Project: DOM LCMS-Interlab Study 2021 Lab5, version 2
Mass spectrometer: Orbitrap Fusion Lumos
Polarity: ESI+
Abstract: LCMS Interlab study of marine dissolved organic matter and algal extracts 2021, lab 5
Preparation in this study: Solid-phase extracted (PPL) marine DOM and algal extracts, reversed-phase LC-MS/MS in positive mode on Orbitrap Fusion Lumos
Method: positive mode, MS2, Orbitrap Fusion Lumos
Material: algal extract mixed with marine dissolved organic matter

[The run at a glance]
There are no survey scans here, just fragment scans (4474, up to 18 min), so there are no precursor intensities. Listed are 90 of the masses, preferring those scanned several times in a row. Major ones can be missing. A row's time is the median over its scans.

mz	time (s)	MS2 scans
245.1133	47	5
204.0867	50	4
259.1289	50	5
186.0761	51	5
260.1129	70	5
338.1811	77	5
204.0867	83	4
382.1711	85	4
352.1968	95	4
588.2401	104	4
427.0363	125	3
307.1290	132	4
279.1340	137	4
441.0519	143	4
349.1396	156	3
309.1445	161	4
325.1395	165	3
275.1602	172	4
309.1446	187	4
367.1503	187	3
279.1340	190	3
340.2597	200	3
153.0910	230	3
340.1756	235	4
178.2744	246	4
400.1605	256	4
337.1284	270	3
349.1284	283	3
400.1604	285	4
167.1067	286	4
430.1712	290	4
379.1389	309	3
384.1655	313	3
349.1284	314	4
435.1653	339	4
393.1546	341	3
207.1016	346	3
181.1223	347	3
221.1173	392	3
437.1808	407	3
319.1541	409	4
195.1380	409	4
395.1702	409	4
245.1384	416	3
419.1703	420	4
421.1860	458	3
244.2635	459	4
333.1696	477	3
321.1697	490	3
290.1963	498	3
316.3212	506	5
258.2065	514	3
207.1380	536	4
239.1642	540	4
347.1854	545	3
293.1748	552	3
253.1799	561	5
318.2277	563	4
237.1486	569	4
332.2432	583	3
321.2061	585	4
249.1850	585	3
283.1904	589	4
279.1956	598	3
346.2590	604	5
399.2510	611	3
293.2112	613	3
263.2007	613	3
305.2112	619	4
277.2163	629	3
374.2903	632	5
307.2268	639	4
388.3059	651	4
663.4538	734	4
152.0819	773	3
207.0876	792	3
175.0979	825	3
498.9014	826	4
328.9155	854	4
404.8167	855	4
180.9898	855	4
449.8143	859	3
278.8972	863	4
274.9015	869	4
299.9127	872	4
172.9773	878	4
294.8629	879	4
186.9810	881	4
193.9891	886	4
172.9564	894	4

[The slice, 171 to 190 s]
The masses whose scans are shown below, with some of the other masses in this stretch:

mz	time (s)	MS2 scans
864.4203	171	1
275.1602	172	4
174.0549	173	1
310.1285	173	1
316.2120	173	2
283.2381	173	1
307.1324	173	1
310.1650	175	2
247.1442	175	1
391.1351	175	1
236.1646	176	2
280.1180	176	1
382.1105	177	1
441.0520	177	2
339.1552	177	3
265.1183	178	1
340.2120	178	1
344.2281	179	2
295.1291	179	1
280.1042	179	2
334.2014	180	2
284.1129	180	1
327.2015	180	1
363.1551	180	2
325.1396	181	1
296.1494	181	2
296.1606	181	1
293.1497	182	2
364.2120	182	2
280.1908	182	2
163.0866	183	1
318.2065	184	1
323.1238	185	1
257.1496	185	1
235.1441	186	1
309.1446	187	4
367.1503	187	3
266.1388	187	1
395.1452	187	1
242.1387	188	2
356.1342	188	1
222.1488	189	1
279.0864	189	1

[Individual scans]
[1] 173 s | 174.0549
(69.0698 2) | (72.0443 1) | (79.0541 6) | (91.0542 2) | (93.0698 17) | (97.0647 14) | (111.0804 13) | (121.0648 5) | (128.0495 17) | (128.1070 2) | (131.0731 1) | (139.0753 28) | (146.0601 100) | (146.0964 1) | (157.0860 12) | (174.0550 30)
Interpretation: Tentatively 2-quinolinecarboxylic acid, O=C(O)c1ccc2ccccc2n1 or a related isomer (C10H7NO2, [M+H]+).
Fragment ions:
- m/z 174.0550 C10H8NO2+ precursor
- m/z 146.0601 C9H8NO+ (CO lost)
- m/z 128.0495 C9H6N+ (CH2O2 lost)
Possible structures for C10H7NO2 [M+H]+ (probability):
- 2-quinolinecarboxylic acid, O=C(O)c1ccc2ccccc2n1, p=45%
- something else, p=55%

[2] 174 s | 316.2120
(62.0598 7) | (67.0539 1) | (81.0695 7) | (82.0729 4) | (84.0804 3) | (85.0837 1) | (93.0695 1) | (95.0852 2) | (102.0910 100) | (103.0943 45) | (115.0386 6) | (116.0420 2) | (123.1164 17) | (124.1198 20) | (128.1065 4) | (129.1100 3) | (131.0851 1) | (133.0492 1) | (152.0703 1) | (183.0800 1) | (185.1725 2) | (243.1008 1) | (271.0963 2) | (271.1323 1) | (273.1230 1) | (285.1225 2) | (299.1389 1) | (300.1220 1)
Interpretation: C16H30NO5+; most likely C16H29NO5 as [M+H]+. No structure assigned.
Fragment ions:
- m/z 123.1164 C9H15+ (C7H15NO5 lost)
- m/z 115.0386 C5H7O3+
- m/z 102.0910 C5H12NO+
- m/z 81.0695 C6H9+
- m/z 62.0598 C2H8NO+
Possible structures for C16H29NO5 [M+H]+ (probability):
- COC(=O)CCC(=O)OCCN1C(C)(C)CC(O)CC1(C)C, p=11%
- CC1(C)CC(OC(=O)CCCC(=O)O)CC(C)(C)N1CCO (in silico), p=3%
- COC(=O)CCC(=O)OC1CC(C)(C)N(CCO)C(C)(C)C1 (in silico), p=3%
- something else, p=83%

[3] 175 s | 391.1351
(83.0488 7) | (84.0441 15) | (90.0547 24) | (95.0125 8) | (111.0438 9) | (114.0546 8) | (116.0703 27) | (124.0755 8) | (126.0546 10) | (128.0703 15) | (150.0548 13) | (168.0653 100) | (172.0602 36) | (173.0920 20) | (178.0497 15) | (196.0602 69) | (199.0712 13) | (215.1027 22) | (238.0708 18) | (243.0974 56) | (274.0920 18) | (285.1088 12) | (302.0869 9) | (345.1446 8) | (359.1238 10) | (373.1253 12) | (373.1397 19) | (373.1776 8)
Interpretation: Ion formula probably C15H23N2O10+.
Fragment ions:
- m/z 302.0869 C12H16NO8+ (C3H7NO2 lost)
- m/z 274.0920 C11H16NO7+ (C4H7NO3 lost)
- m/z 243.0974 C10H15N2O5+ (C5H8O5 lost)
- m/z 238.0708 C11H12NO5+ (C4H11NO5 lost)
- m/z 215.1027 C9H15N2O4+ (C6H8O6 lost)
- m/z 199.0712 C8H11N2O4+ (C7H12O6 lost)
- m/z 196.0602 C9H10NO4+ (C6H13NO6 lost)
- m/z 178.0497 C9H8NO3+
- m/z 173.0920 C7H13N2O3+
- m/z 172.0602 C7H10NO4+
- m/z 168.0653 C8H10NO3+
- m/z 150.0548 C8H8NO2+
- m/z 128.0703 C6H10NO2+
- m/z 126.0546 C6H8NO2+
- m/z 124.0755 C7H10NO+
- m/z 116.0703 C5H10NO2+
- m/z 114.0546 C5H8NO2+
- m/z 111.0438 C6H7O2+
- m/z 95.0125 C5H3O2+
- m/z 90.0547 C3H8NO2+
- m/z 84.0441 C4H6NO+
- m/z 83.0488 C5H7O+

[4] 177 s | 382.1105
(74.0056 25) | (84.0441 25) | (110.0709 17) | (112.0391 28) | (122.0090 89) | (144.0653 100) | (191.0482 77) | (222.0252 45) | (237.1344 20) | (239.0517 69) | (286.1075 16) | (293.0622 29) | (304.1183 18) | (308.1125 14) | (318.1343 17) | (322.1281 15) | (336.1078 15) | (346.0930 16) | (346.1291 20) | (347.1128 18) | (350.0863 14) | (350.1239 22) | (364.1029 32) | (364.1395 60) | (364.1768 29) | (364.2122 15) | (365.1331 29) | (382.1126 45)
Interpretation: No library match. Tentative formulas, best first: C13H24N3O6S2+, score 0.09. Low-mass fragments fit 144.0653 C6H10NO3+, 112.0391 C5H6NO2+, 110.0709 C5H8N3+, 84.0441 C4H6NO+. Possible markers: 110.0709 (histidine immonium), 84.0441 (glutamate or glutamine fragment).

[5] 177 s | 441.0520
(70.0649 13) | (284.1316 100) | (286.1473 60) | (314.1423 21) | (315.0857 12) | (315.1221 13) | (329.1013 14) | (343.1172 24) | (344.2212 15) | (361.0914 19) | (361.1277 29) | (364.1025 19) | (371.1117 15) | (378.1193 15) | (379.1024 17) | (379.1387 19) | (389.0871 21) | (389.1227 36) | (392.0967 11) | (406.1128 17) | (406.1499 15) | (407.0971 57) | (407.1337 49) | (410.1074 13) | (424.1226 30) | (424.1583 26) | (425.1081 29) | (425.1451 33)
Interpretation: Reads as calcium adduct ion (CaC17H21O9S+).

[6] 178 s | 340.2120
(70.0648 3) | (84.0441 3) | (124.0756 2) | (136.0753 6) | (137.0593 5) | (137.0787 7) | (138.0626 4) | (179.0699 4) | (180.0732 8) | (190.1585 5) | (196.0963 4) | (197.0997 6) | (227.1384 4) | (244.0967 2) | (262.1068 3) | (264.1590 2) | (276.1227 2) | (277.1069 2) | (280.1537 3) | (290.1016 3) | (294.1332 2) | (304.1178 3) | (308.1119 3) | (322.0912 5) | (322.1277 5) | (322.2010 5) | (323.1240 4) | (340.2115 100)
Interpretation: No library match. Formula: undetermined. Mass differences fit H2O to 322.2010. Low-mass fragments fit 136.0753 C8H10NO+, 124.0756 C7H10NO+, 84.0441 C4H6NO+, 70.0648 C4H8N+. Possible markers: 136.0753 (tyrosine immonium), 84.0441 (glutamate or glutamine fragment), 70.0648 (proline immonium).

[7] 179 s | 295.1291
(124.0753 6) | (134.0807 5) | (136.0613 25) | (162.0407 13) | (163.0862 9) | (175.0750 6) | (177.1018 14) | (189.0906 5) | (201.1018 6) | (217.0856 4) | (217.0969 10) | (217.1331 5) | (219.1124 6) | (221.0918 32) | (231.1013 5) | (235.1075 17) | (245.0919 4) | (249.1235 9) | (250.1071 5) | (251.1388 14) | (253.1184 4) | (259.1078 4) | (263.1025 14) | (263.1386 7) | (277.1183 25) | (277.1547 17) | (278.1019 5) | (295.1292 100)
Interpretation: C14H19N2O5+; most likely C14H18N2O5 as [M+H]+. No structure assigned.
Fragment ions:
- m/z 295.1292 C14H19N2O5+ precursor
- m/z 278.1019 C14H16NO5+ (NH3 lost)
- m/z 277.1183 C14H17N2O4+ (H2O lost)
- m/z 263.1025 C13H15N2O4+ (CH4O lost)
- m/z 259.1078 C14H15N2O3+ (2 H2O lost)
- m/z 253.1184 C12H17N2O4+ (C2H2O lost)
- m/z 251.1388 C13H19N2O3+ (CO2 lost)
- m/z 250.1071 C13H16NO4+ (CH3NO lost)
- m/z 249.1235 C13H17N2O3+ (CH2O2 lost)
- m/z 245.0919 C13H13N2O3+
- m/z 235.1075 C12H15N2O3+ (C2H4O2 lost)
- m/z 221.0918 C11H13N2O3+ (C3H6O2 lost)
- m/z 219.1124 C12H15N2O2+ (C2H4O3 lost)
- m/z 217.1331 C13H17N2O+ (CH2O4 lost)
- m/z 217.0969 C12H13N2O2+ (C2H6O3 lost)
- m/z 217.0856 C13H13O3+ (CH6N2O2 lost)
- m/z 201.1018 C12H13N2O+ (C2H6O4 lost)
- m/z 189.0906 C12H13O2+ (C2H6N2O3 lost)
- m/z 177.1018 C10H13N2O+ (C4H6O4 lost)
- m/z 175.0750 C11H11O2+ (C3H8N2O3 lost)
- m/z 163.0862 C9H11N2O+ (C5H8O4 lost)
- m/z 134.0807 C5H12NO3+ (C9H7NO2 lost)
- m/z 124.0753 C7H10NO+ (C7H9NO4 lost)

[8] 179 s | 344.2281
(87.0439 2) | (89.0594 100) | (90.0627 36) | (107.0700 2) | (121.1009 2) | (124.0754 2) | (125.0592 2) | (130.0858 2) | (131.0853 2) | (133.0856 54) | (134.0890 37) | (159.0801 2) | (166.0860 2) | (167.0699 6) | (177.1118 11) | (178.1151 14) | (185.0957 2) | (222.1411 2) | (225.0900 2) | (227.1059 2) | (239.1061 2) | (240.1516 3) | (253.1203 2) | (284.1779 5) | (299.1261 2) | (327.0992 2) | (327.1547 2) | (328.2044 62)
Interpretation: Likely heptaethylene glycol, OCCOCCOCCOCCOCCOCCOCCO (C14H30O8, [M+NH4]+). Likely class: Organooxygen compounds.
Fragment ions:
- m/z 177.1118 C8H17O4+ (piece *CCOCCOCCOCCO)
- m/z 167.0699 C9H11O3+
- m/z 133.0856 C6H13O3+ (piece *CCOCCOCCO)
- m/z 89.0594 C4H9O2+ (piece *CCOCCO)
Possible structures for C14H30O8 [M+NH4]+ (probability):
- heptaethylene glycol, OCCOCCOCCOCCOCCOCCOCCO, p=81%
- something else, p=19%

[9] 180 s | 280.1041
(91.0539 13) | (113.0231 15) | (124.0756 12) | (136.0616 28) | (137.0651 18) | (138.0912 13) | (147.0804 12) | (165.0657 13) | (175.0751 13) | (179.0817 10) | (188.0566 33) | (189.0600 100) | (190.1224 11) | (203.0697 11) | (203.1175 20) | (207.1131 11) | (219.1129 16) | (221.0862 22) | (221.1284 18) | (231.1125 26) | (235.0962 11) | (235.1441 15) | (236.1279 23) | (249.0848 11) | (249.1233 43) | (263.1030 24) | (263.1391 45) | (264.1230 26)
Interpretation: Ion formula C11H14N5O4+; adduct and structure open. This scan alone may not settle the call.

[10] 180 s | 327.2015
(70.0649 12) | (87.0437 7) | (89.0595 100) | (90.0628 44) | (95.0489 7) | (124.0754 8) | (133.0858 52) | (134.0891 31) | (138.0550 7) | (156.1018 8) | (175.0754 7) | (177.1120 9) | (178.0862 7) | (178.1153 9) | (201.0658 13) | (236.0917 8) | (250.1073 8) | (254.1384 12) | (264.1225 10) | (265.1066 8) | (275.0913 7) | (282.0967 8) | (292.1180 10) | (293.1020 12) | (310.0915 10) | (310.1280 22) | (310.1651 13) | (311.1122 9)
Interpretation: Appears at about the same time as scan 8, and the two masses fit one molecule, C14H30O8, as [M+NH4]+ there and [M+H]+ here. From this scan alone: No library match. Formula: undetermined. Low-mass fragments fit 156.1018 C8H14NO2+, 138.0550 C7H8NO2+, 133.0858 C6H13O3+, 124.0754 C7H10NO+, 95.0489 C6H7O+, 89.0595 C4H9O2+, 87.0437 C4H7O2+, 70.0649 C4H8N+. Possible markers: 133.0858 (polyethylene glycol unit), 89.0595 (polyethylene glycol unit).

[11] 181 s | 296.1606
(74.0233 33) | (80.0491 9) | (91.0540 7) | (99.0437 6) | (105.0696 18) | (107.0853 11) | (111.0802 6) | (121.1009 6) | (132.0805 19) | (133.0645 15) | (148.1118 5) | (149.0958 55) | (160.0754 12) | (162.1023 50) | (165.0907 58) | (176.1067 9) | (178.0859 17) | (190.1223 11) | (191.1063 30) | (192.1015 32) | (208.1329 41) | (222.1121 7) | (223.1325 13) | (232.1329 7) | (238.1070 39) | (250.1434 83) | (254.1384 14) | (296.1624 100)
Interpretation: Ion formula probably C14H22N3O4+.
Fragment ions:
- m/z 296.1624 C14H22N3O4+ precursor
- m/z 254.1384 C13H20NO4+ (CH2N2 lost)
- m/z 238.1070 C12H16NO4+ (C2H6N2 lost)
- m/z 223.1325 C13H19O3+ (CH3N3O lost)
- m/z 222.1121 C12H16NO3+ (C2H6N2O lost)
- m/z 208.1329 C12H18NO2+ (C2H4N2O2 lost)
- m/z 192.1015 C11H14NO2+ (C3H8N2O2 lost)
- m/z 191.1063 C12H15O2+ (C2H7N3O2 lost)
- m/z 190.1223 C12H16NO+ (C2H6N2O3 lost)
- m/z 178.0859 C10H12NO2+ (C4H10N2O2 lost)
- m/z 176.1067 C11H14NO+ (C3H8N2O3 lost)
- m/z 165.0907 C10H13O2+ (C4H9N3O2 lost)
- m/z 162.1023 C9H12N3+ (C5H10O4 lost)
- m/z 160.0754 C10H10NO+ (C4H12N2O3 lost)
- m/z 149.0958 C10H13O+ (C4H9N3O3 lost)
- m/z 148.1118 C10H14N+ (C4H8N2O4 lost)
- m/z 133.0645 C9H9O+ (C5H13N3O3 lost)
- m/z 132.0805 C9H10N+ (C5H12N2O4 lost)
- m/z 121.1009 C9H13+ (C5H9N3O4 lost)
- m/z 111.0802 C7H11O+ (C7H11N3O3 lost)
- m/z 107.0853 C8H11+ (C6H11N3O4 lost)
- m/z 105.0696 C8H9+ (C6H13N3O4 lost)
- m/z 99.0437 C5H7O2+ (C9H15N3O2 lost)
- m/z 91.0540 C7H7+
- m/z 80.0491 C5H6N+
- m/z 74.0233 C2H4NO2+

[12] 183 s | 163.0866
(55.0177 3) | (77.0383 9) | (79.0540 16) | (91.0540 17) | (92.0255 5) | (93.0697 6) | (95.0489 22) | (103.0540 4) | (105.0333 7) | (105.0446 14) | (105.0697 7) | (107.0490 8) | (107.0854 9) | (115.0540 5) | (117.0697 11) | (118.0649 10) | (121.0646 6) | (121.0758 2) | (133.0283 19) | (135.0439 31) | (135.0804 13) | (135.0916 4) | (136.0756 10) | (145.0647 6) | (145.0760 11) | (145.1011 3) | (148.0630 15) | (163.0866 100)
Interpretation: C9H11N2O+; most likely C9H10N2O as [M+H]+. No structure assigned.
Fragment ions:
- m/z 163.0866 C9H11N2O+ precursor
- m/z 148.0630 C8H8N2O+•
- m/z 145.0760 C9H9N2+ (H2O lost)
- m/z 136.0756 C8H10NO+ (HCN lost)
- m/z 135.0916 C8H11N2+ (CO lost)
- m/z 121.0758 C7H9N2+ (C2H2O lost)
- m/z 121.0646 C8H9O+ (CH2N2 lost)
- m/z 118.0649 C8H8N+ (CH3NO lost)
- m/z 107.0854 C8H11+ (CN2O lost)
- m/z 107.0490 C7H7O+ (C2H4N2 lost)
- m/z 105.0697 C8H9+ (CH2N2O lost)
- m/z 105.0446 C6H5N2+ (C3H6O lost)
- m/z 105.0333 C7H5O+ (C2H6N2 lost)
- m/z 103.0540 C8H7+ (CH4N2O lost)
- m/z 95.0489 C6H7O+ (C3H4N2 lost)
- m/z 93.0697 C7H9+ (C2H2N2O lost)
- m/z 92.0255 C6H4O+•
- m/z 91.0540 C7H7+ (C2H4N2O lost)
- m/z 79.0540 C6H7+ (C3H4N2O lost)
- m/z 77.0383 C6H5+ (C3H6N2O lost)
- m/z 55.0177 C3H3O+ (C6H8N2 lost)

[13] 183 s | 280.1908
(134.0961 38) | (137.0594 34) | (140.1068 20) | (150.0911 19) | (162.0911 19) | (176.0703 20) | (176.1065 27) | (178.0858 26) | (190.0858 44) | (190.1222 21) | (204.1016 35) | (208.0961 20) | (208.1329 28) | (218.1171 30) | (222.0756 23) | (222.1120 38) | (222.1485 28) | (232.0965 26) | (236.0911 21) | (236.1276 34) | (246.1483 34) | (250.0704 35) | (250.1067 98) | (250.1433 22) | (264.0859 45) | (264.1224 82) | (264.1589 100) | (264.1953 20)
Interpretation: Ion formula probably C16H26NO3+.
Fragment ions:
- m/z 264.1589 C15H22NO3+ (CH4 lost)
- m/z 250.1433 C14H20NO3+ (C2H6 lost)
- m/z 246.1483 C15H20NO2+
- m/z 236.1276 C13H18NO3+ (C3H8 lost)
- m/z 222.1485 C13H20NO2+ (C3H6O lost)
- m/z 222.1120 C12H16NO3+ (C4H10 lost)
- m/z 218.1171 C13H16NO2+
- m/z 208.1329 C12H18NO2+ (C4H8O lost)
- m/z 208.0961 C11H14NO3+ (C5H12 lost)
- m/z 190.1222 C12H16NO+ (C4H10O2 lost)
- m/z 178.0858 C10H12NO2+ (C6H14O lost)
- m/z 176.1065 C11H14NO+ (C5H12O2 lost)
- m/z 162.0911 C10H12NO+ (C6H14O2 lost)
- m/z 150.0911 C9H12NO+ (C7H14O2 lost)
- m/z 140.1068 C8H14NO+ (C8H12O2 lost)
- m/z 137.0594 C8H9O2+ (C8H17NO lost)
- m/z 134.0961 C9H12N+ (C7H14O3 lost)

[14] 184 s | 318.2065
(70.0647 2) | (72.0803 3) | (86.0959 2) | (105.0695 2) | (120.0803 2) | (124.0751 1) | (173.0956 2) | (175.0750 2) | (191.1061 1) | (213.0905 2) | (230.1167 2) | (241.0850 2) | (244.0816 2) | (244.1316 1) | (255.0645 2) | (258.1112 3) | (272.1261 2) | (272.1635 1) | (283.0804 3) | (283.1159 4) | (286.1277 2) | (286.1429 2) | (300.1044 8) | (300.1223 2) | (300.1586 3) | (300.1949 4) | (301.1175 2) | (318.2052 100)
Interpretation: Ion formula probably C19H28NO3+. This scan alone may not settle the call.

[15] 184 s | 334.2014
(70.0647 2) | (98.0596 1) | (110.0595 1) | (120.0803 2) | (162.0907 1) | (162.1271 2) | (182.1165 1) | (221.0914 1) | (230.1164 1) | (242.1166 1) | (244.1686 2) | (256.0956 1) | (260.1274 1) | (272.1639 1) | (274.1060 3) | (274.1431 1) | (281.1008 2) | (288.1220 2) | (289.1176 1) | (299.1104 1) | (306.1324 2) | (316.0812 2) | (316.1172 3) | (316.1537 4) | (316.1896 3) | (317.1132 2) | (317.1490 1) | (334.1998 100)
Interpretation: Ion formula probably C19H28NO4+.

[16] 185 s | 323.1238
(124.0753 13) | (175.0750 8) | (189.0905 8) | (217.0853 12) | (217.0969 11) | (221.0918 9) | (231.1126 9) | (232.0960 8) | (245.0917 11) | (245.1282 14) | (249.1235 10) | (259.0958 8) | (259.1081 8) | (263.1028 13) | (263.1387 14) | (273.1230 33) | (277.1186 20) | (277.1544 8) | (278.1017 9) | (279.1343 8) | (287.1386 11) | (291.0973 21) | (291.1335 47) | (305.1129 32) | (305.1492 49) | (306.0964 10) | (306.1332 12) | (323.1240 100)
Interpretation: Ion formula probably C15H19N2O6+.
Fragment ions:
- m/z 323.1240 C15H19N2O6+ precursor
- m/z 306.0964 C15H16NO6+ (NH3 lost)
- m/z 305.1129 C15H17N2O5+ (H2O lost)
- m/z 291.0973 C14H15N2O5+ (CH4O lost)
- m/z 279.1343 C14H19N2O4+ (CO2 lost)
- m/z 278.1017 C14H16NO5+ (CH3NO lost)
- m/z 277.1186 C14H17N2O4+ (CH2O2 lost)
- m/z 263.1028 C13H15N2O4+ (C2H4O2 lost)
- m/z 259.1081 C14H15N2O3+ (CH2O2 + H2O lost)
- m/z 249.1235 C13H17N2O3+ (C2H2O3 lost)
- m/z 245.1282 C14H17N2O2+ (CH2O4 lost)
- m/z 245.0917 C13H13N2O3+ (C2H6O3 lost)
- m/z 232.0960 C13H14NO3+ (C2H5NO3 lost)
- m/z 231.1126 C13H15N2O2+ (C2H4O4 lost)
- m/z 221.0918 C11H13N2O3+ (C4H6O3 lost)
- m/z 217.0969 C12H13N2O2+ (C3H6O4 lost)
- m/z 217.0853 C13H13O3+ (C2H6N2O3 lost)
- m/z 189.0905 C12H13O2+ (C3H6N2O4 lost)
- m/z 175.0750 C11H11O2+ (C4H8N2O4 lost)
- m/z 124.0753 C7H10NO+ (C8H9NO5 lost)

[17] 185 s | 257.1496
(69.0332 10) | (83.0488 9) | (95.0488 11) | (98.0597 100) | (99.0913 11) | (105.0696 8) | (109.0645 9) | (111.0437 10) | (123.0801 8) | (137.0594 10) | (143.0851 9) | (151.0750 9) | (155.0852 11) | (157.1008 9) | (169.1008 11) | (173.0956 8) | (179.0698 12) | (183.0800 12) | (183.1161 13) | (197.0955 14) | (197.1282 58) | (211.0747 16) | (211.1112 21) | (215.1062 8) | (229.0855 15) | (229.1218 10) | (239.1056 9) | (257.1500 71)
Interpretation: Ion formula probably C12H21N2O4+. This ion alone may not settle the call.
Fragment ions:
- m/z 257.1500 C12H21N2O4+ precursor
- m/z 197.1282 C10H17N2O2+ (C2H4O2 lost)
- m/z 179.0698 C10H11O3+
- m/z 151.0750 C9H11O2+ (C3H10N2O2 lost)
- m/z 143.0851 C11H11+
- m/z 137.0594 C8H9O2+ (C4H12N2O2 lost)
- m/z 123.0801 C8H11O+ (C4H10N2O3 lost)
- m/z 111.0437 C6H7O2+ (C6H14N2O2 lost)
- m/z 109.0645 C7H9O+ (C5H12N2O3 lost)
- m/z 105.0696 C8H9+ (C4H12N2O4 lost)
- m/z 99.0913 C5H11N2+ (C7H10O4 lost)
- m/z 98.0597 C5H8NO+ (C7H13NO3 lost)
- m/z 95.0488 C6H7O+ (C6H14N2O3 lost)
- m/z 83.0488 C5H7O+ (C7H14N2O3 lost)
- m/z 69.0332 C4H5O+ (C8H16N2O3 lost)

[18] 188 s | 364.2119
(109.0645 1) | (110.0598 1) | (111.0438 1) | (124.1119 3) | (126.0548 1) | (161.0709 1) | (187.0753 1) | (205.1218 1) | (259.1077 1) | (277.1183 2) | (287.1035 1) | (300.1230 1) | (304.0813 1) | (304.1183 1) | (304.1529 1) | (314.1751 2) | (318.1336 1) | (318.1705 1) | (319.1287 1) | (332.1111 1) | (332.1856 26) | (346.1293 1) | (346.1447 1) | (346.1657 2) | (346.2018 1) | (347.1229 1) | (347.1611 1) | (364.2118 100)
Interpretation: C20H30NO5+; most likely C20H29NO5 as [M+H]+. No structure assigned.
Fragment ions:
- m/z 364.2118 C20H30NO5+ precursor
- m/z 346.2018 C20H28NO4+ (H2O lost)
- m/z 332.1856 C19H26NO4+ (CH4O lost)
- m/z 314.1751 C19H24NO3+
- m/z 124.1119 C8H14N+

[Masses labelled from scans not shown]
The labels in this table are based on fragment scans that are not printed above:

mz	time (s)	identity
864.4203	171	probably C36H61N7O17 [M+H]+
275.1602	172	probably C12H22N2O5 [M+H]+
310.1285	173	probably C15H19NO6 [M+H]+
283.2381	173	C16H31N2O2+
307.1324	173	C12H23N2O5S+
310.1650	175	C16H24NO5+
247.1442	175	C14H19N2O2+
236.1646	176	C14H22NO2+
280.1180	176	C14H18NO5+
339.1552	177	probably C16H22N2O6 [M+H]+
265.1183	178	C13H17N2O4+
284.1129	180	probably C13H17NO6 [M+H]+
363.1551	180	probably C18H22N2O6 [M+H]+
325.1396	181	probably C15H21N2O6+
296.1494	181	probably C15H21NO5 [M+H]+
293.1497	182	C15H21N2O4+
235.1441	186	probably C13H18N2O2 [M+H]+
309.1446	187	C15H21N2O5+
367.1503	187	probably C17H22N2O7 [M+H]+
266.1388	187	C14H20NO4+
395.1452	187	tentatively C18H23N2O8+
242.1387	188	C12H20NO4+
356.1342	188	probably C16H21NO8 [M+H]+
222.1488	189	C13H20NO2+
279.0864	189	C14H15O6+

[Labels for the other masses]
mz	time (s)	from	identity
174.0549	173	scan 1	tentatively 2-quinolinecarboxylic acid or an isomer, C10H7NO2 [M+H]+
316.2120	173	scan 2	probably C16H29NO5 [M+H]+
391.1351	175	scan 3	tentatively C15H23N2O10+
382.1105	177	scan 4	unknown
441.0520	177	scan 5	probably a calcium adduct ion
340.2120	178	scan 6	unknown
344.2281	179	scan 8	likely heptaethylene glycol, C14H30O8 [M+NH4]+, usually a lab contaminant
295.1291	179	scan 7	probably C14H18N2O5 [M+H]+
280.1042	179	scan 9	probably C11H14N5O4+
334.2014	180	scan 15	tentatively C19H28NO4+
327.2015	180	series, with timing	probably [M+H]+ of the molecule that gives 344.2281 (likely heptaethylene glycol), usually a lab contaminant
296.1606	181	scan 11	tentatively C14H22N3O4+
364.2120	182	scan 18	probably C20H29NO5 [M+H]+
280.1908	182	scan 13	tentatively C16H26NO3+
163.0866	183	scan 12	probably C9H10N2O [M+H]+
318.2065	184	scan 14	tentatively C19H28NO3+
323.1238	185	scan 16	tentatively C15H19N2O6+
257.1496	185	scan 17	tentatively C12H21N2O4+

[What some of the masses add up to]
- At 179 s, 2 masses probably come from one molecule, likely heptaethylene glycol (C14H30O8), usually a lab contaminant: 344.2281 [M+NH4]+ and 327.2015 [M+H]+.